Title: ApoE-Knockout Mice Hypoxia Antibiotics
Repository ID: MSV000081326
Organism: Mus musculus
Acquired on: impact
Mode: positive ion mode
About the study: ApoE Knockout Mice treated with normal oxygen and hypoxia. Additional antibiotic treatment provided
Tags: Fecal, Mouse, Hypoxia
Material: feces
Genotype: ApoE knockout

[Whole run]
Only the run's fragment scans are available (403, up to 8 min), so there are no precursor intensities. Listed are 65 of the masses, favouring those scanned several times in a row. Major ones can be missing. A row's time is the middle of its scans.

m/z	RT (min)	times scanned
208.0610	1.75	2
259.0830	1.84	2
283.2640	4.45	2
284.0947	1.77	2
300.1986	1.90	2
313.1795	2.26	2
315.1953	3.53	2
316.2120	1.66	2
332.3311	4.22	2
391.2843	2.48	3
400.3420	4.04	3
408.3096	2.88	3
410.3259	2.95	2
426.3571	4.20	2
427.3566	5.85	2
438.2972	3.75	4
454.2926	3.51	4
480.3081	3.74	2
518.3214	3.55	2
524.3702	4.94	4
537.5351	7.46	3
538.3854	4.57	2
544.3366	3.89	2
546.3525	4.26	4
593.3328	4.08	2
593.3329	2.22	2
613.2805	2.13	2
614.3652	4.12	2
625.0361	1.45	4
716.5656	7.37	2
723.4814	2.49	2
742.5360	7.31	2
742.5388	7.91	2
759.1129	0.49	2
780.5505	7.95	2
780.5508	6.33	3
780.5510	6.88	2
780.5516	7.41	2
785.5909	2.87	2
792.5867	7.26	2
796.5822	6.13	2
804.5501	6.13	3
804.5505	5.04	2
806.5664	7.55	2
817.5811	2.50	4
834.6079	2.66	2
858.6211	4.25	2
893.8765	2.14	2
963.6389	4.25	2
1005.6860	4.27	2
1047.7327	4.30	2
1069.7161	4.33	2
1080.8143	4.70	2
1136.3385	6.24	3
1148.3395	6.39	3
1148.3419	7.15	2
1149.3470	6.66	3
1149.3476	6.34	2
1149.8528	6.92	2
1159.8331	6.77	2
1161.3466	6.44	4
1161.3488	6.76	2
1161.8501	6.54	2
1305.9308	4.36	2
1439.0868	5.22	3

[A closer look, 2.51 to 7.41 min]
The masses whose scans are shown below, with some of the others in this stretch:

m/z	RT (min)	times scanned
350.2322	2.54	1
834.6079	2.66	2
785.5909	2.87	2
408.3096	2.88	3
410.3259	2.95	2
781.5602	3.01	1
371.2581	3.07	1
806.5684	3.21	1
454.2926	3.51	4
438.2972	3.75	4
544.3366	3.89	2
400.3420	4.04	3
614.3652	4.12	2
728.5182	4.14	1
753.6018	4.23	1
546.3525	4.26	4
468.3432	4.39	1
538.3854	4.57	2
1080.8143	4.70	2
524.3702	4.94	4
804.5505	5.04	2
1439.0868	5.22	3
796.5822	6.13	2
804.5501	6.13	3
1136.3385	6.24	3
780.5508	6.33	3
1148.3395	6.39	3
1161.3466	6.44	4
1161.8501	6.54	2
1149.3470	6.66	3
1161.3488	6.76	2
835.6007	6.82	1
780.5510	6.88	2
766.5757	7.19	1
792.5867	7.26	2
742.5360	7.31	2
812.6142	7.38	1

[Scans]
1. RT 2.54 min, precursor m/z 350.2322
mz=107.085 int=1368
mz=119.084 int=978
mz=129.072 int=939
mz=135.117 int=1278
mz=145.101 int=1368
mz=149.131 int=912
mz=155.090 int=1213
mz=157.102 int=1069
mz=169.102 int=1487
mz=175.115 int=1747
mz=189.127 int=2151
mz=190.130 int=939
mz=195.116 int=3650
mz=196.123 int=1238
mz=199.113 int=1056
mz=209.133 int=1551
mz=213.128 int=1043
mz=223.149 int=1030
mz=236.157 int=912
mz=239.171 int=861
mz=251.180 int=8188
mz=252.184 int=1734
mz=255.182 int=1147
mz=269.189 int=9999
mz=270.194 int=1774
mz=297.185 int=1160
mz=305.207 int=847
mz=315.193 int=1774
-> C20H32NO4+; most likely C20H28O4 as [M+NH4]+. No structure assigned. Confidence 0.95.
Fragment ions:
- 297.185 C20H25O2+ loss of 2 H2O + NH3
- 269.189 C19H25O+
- 251.180 C19H23+
- 223.149 C17H19+
- 189.127 C13H17O+ loss of C7H15NO3
- 169.102 C13H13+
- 157.102 C12H13+ loss of C8H19NO4
- 145.101 C11H13+
- 135.117 C10H15+
Structure candidates for C20H28O4 [M+NH4]+, most likely first:
- CC(CO)c1ccc2c(c1)C(O)CC1C(C)(C(=O)O)CCCC21C (16%)
- CC(C)(O)c1ccc2c(c1)C(O)CC1C(C)(C(=O)O)CCCC21C (14%)
- CC(C)(O)c1ccc2c(c1)CCC1C(C)(C(=O)O)CCC(O)C21C (3%)
- CC(CO)c1ccc2c(c1)CCC1C(C)(C(=O)O)CCC(O)C21C (3%)
- 1beta,7beta-Dihydroxydehydroabietic acid, CC(C)c1ccc2c(c1)C(O)CC1C(C)(C(=O)O)CCC(O)C21C (3%)
- none of these (61%)

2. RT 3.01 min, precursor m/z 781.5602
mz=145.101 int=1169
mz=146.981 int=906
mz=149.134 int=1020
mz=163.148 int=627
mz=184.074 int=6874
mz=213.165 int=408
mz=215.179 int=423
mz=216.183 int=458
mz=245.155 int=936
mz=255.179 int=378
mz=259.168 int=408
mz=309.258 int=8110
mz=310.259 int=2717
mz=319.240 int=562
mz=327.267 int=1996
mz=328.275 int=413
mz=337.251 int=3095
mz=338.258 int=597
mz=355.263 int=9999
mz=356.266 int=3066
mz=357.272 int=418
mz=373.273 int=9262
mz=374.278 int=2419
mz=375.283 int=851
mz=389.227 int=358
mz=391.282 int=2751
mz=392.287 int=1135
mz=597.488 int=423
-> C24H38O4, [2M+H]+: 12-Ketolithocholic acid or an isomer (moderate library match). C12(C)CCC(O)CC1CCC1C2CC(=O)C2(C)C(C(C)CCC(=O)O)CCC12.
Fragment ions:
- 391.282 C24H39O4+
- 373.273 C24H37O3+
- 355.263 C24H35O2+
- 337.251 C24H33O+
- 327.267 C23H35O+
- 319.240 C24H31+
- 309.258 C23H33+
- 259.168 C17H23O2+
- 245.155 C16H21O2+
- 215.179 C16H23+
- 163.148 C12H19+

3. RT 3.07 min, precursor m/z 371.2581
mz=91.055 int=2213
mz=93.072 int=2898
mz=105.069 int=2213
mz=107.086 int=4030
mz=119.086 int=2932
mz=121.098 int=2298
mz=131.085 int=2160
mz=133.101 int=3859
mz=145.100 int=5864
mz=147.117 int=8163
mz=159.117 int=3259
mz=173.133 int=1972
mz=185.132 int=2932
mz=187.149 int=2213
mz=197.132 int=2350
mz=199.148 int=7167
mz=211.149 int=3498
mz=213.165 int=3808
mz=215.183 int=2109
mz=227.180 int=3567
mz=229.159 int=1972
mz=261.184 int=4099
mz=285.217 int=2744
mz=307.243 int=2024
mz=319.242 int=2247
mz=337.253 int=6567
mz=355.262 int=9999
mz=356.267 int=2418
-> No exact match. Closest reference: 6a,12a-Dihydroxylithocholic acid, CC(CCC(=O)O)C1CCC2C3CC(O)C4CC(O)CCC4(C)C3CC(O)C12C ([M+H-2H2O]+ 373.2737), shifted by -2.0157 (-H2). That gives C24H35O3+. The link is tentative.
Fragment ions:
- 261.184 C17H25O2+ loss of C7H10O
- 229.159 C16H21O+ loss of C8H14O2
- 227.180 C17H23+ loss of C7H12O3
- 213.165 C16H21+ loss of C8H14O3
- 211.149 C16H19+ loss of C8H16O3
- 199.148 C15H19+ loss of C9H16O3
- 197.132 C15H17+ loss of C9H18O3
- 187.149 C14H19+ loss of C10H16O3
- 185.132 C14H17+ loss of C10H18O3
- 173.133 C13H17+ loss of C11H18O3
- 159.117 C12H15+
- 147.117 C11H15+
- 133.101 C10H13+
- 119.086 C9H11+
- 107.086 C8H11+
- 105.069 C8H9+

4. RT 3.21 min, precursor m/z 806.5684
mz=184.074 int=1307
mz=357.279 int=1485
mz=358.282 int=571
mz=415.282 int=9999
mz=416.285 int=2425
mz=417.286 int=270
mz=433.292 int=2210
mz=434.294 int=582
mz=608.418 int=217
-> C46H81NO8P+; most likely C46H80NO8P as [M+H]+. No structure assigned. Confidence 0.70.
Fragment ions:
- 433.292 C26H41O5+
- 357.279 C24H37O2+

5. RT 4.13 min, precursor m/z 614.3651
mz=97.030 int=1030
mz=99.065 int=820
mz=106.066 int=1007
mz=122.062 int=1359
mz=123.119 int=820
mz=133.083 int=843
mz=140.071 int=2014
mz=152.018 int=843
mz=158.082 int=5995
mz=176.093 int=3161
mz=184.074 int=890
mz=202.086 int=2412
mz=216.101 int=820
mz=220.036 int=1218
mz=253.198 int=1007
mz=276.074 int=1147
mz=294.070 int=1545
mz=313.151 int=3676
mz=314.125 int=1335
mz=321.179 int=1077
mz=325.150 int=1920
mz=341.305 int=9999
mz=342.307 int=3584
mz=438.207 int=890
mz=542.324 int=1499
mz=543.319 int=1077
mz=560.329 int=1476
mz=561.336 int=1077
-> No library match. No formula scored well. Low-mass fragments fit 106.066 C7H8N+.

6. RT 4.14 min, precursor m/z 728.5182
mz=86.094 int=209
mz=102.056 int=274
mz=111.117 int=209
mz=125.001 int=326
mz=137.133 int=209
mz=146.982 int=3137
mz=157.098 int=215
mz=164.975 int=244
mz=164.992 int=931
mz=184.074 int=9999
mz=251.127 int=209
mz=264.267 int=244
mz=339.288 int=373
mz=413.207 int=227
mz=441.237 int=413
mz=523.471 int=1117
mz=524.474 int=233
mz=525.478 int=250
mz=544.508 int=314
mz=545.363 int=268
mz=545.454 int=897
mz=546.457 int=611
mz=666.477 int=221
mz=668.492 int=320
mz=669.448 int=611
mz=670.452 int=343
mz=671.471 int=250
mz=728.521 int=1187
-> Best ion formula, uncertain: C38H76NNaO8P+. Confidence 0.87. Likely class: Glycerophospholipids.
Fragment ions:
- 728.521 C38H76NNaO8P+ precursor
- 669.448 C35H67NaO8P+ loss of C3H9N
- 441.237 C21H39NaO6P+
- 164.992 C2H7NaO5P+
- 146.982 C2H5NaO4P+

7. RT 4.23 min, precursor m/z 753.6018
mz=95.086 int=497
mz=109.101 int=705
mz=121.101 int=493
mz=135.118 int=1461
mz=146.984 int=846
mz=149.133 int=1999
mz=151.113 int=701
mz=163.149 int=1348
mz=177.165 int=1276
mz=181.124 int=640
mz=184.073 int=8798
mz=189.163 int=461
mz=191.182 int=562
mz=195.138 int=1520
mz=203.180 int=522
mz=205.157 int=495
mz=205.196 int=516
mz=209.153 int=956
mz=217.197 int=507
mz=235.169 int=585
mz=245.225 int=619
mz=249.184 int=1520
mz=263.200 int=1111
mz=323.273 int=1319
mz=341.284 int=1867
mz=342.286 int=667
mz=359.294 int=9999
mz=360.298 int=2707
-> Level 3: C24H40O3 | [2M+H]+ | Lithocholic acid or isomer | CC(CCC(=O)O)C1CCC2C3CCC4CC(O)CCC4(C)C3CCC12C.
Fragment ions:
- 359.294 C24H39O2+
- 341.284 C24H37O+
- 323.273 C24H35+
- 263.200 C17H27O2+
- 249.184 C16H25O2+
- 245.225 C18H29+
- 235.169 C15H23O2+
- 209.153 C13H21O2+
- 205.196 C15H25+
- 203.180 C15H23+
- 195.138 C12H19O2+
- 189.163 C14H21+
- 177.165 C13H21+
- 163.149 C12H19+
- 151.113 C10H15O+
- 149.133 C11H17+
- 135.118 C10H15+
- 121.101 C9H13+
- 109.101 C8H13+

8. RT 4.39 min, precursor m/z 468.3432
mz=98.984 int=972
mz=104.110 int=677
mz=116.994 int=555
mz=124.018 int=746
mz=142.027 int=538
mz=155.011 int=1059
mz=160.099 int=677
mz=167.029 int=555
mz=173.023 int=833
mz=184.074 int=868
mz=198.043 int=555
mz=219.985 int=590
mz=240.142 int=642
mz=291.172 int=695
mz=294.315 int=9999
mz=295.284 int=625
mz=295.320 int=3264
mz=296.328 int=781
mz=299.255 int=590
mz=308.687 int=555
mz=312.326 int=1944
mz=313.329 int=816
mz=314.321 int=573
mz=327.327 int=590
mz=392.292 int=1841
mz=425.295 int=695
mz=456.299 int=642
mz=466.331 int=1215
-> The ion is C23H51NO6P+. Confidence 0.99. Likely class: Glycerophospholipids.
Fragment ions:
- 392.292 C20H43NO4P+ loss of C3H8O2
- 327.327 C21H43O2+ loss of C2H8NO4P
- 312.326 C20H42NO+ loss of C3H9O5P
- 294.315 C20H40N+
- 155.011 C3H8O5P+
- 142.027 C2H9NO4P+
- 98.984 H4O4P+

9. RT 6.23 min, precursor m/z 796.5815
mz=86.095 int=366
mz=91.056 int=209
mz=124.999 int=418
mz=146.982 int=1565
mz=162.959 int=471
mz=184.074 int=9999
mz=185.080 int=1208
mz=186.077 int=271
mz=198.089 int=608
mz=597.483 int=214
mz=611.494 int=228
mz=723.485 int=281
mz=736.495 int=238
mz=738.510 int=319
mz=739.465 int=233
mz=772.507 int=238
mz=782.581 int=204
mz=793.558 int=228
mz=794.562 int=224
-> C45H83NO8P+; most likely C45H82NO8P as [M+H]+. No structure assigned. Confidence 0.91. Likely class: Glycerophospholipids.
Fragment ions:
- 198.089 C6H17NO4P+
- 124.999 C2H6O4P+

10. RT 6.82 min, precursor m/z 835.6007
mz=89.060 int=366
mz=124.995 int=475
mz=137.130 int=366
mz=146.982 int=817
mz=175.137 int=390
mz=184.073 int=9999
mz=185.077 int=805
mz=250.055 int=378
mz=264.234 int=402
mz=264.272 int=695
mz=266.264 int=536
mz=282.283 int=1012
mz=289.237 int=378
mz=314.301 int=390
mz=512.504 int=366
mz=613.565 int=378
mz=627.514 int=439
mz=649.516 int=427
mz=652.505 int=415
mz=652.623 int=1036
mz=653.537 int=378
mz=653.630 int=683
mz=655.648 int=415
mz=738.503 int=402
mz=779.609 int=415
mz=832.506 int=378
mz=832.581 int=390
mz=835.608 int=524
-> Probably PC 40:6, C48H84NO8P, as [M+H]+. The selected precursor is its M+1 isotope peak. Confidence 0.77.

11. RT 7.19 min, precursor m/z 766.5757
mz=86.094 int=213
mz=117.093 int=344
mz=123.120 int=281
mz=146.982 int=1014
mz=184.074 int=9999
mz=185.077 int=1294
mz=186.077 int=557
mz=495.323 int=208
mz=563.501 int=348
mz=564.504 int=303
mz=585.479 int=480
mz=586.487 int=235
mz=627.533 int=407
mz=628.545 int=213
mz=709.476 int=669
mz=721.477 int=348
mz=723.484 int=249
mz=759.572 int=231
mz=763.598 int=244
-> The ion is C44H81NO7P+. Confidence 0.99. Likely class: Glycerophospholipids.
Fragment ions:
- 627.533 C41H71O4+ loss of C3H10NO3P

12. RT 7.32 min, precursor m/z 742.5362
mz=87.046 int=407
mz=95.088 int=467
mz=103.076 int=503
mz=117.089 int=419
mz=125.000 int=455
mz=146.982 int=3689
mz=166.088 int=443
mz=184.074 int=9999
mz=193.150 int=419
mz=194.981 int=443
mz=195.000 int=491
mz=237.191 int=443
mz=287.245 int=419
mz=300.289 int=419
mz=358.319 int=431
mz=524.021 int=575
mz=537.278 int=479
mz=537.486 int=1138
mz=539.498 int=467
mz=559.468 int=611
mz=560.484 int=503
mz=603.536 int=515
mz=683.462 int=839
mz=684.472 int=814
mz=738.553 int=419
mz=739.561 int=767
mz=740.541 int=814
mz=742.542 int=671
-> Best ion formula, uncertain: C41H77NO8P+.
Fragment ions:
- 742.542 C41H77NO8P+ precursor
- 683.462 C38H68O8P+ loss of C3H9N
- 603.536 C39H71O4+ loss of C2H6NO4P
- 537.486 C34H65O4+
- 300.289 C18H38NO2+
- 125.000 C2H6O4P+

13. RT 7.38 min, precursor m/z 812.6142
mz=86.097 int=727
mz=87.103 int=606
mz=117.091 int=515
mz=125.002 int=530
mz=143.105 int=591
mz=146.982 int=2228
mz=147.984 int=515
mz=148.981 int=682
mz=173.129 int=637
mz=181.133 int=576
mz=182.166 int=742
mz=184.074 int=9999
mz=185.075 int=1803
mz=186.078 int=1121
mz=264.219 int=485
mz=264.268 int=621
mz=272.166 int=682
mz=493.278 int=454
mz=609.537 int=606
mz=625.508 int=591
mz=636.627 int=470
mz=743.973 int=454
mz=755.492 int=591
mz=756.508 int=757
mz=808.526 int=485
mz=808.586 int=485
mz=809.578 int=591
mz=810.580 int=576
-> C46H87NO8P+; most likely C46H86NO8P as [M+H]+. No structure assigned. Confidence 0.95. Likely class: Glycerophospholipids.
Fragment ions:
- 636.627 C41H82NO3+ loss of C5H5O5P
- 609.537 C38H74O3P+
- 272.166 C17H22NO2+
- 264.268 C18H34N+
- 117.091 C6H13O2+
- 86.097 C5H12N+

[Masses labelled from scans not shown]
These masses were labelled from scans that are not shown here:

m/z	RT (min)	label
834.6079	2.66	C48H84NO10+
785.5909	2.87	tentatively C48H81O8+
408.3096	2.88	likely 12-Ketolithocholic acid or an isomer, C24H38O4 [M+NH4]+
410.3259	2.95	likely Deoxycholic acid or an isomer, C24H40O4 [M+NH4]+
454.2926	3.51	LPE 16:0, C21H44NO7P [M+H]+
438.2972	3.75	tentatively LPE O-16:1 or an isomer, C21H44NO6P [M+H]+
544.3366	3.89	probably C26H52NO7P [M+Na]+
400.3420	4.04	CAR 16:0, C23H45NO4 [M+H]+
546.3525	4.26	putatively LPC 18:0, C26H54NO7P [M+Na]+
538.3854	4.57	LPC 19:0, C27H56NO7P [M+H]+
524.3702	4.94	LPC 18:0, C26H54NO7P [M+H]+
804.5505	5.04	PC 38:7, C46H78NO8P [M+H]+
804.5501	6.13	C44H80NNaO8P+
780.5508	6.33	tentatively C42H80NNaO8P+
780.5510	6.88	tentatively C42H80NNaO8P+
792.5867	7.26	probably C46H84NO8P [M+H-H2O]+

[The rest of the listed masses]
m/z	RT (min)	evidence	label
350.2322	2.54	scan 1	probably C20H28O4 [M+NH4]+
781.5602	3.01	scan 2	tentatively 12-Ketolithocholic acid or an isomer, C24H38O4 [2M+H]+
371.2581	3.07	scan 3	C24H35O3+
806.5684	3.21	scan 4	probably C46H80NO8P [M+H]+
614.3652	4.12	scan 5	unknown
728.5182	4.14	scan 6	tentatively C38H76NNaO8P+
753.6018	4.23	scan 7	tentatively Lithocholic acid or an isomer, C24H40O3 [2M+H]+
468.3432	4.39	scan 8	C23H51NO6P+
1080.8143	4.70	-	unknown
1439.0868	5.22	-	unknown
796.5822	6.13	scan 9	probably C45H82NO8P [M+H]+
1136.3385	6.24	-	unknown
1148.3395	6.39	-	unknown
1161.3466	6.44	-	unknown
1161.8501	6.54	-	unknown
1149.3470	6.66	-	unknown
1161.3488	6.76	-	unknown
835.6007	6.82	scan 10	perhaps an isotope peak of C48H85NO8P+
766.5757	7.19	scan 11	C44H81NO7P+
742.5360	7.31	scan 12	tentatively C41H77NO8P+
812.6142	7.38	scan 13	probably C46H86NO8P [M+H]+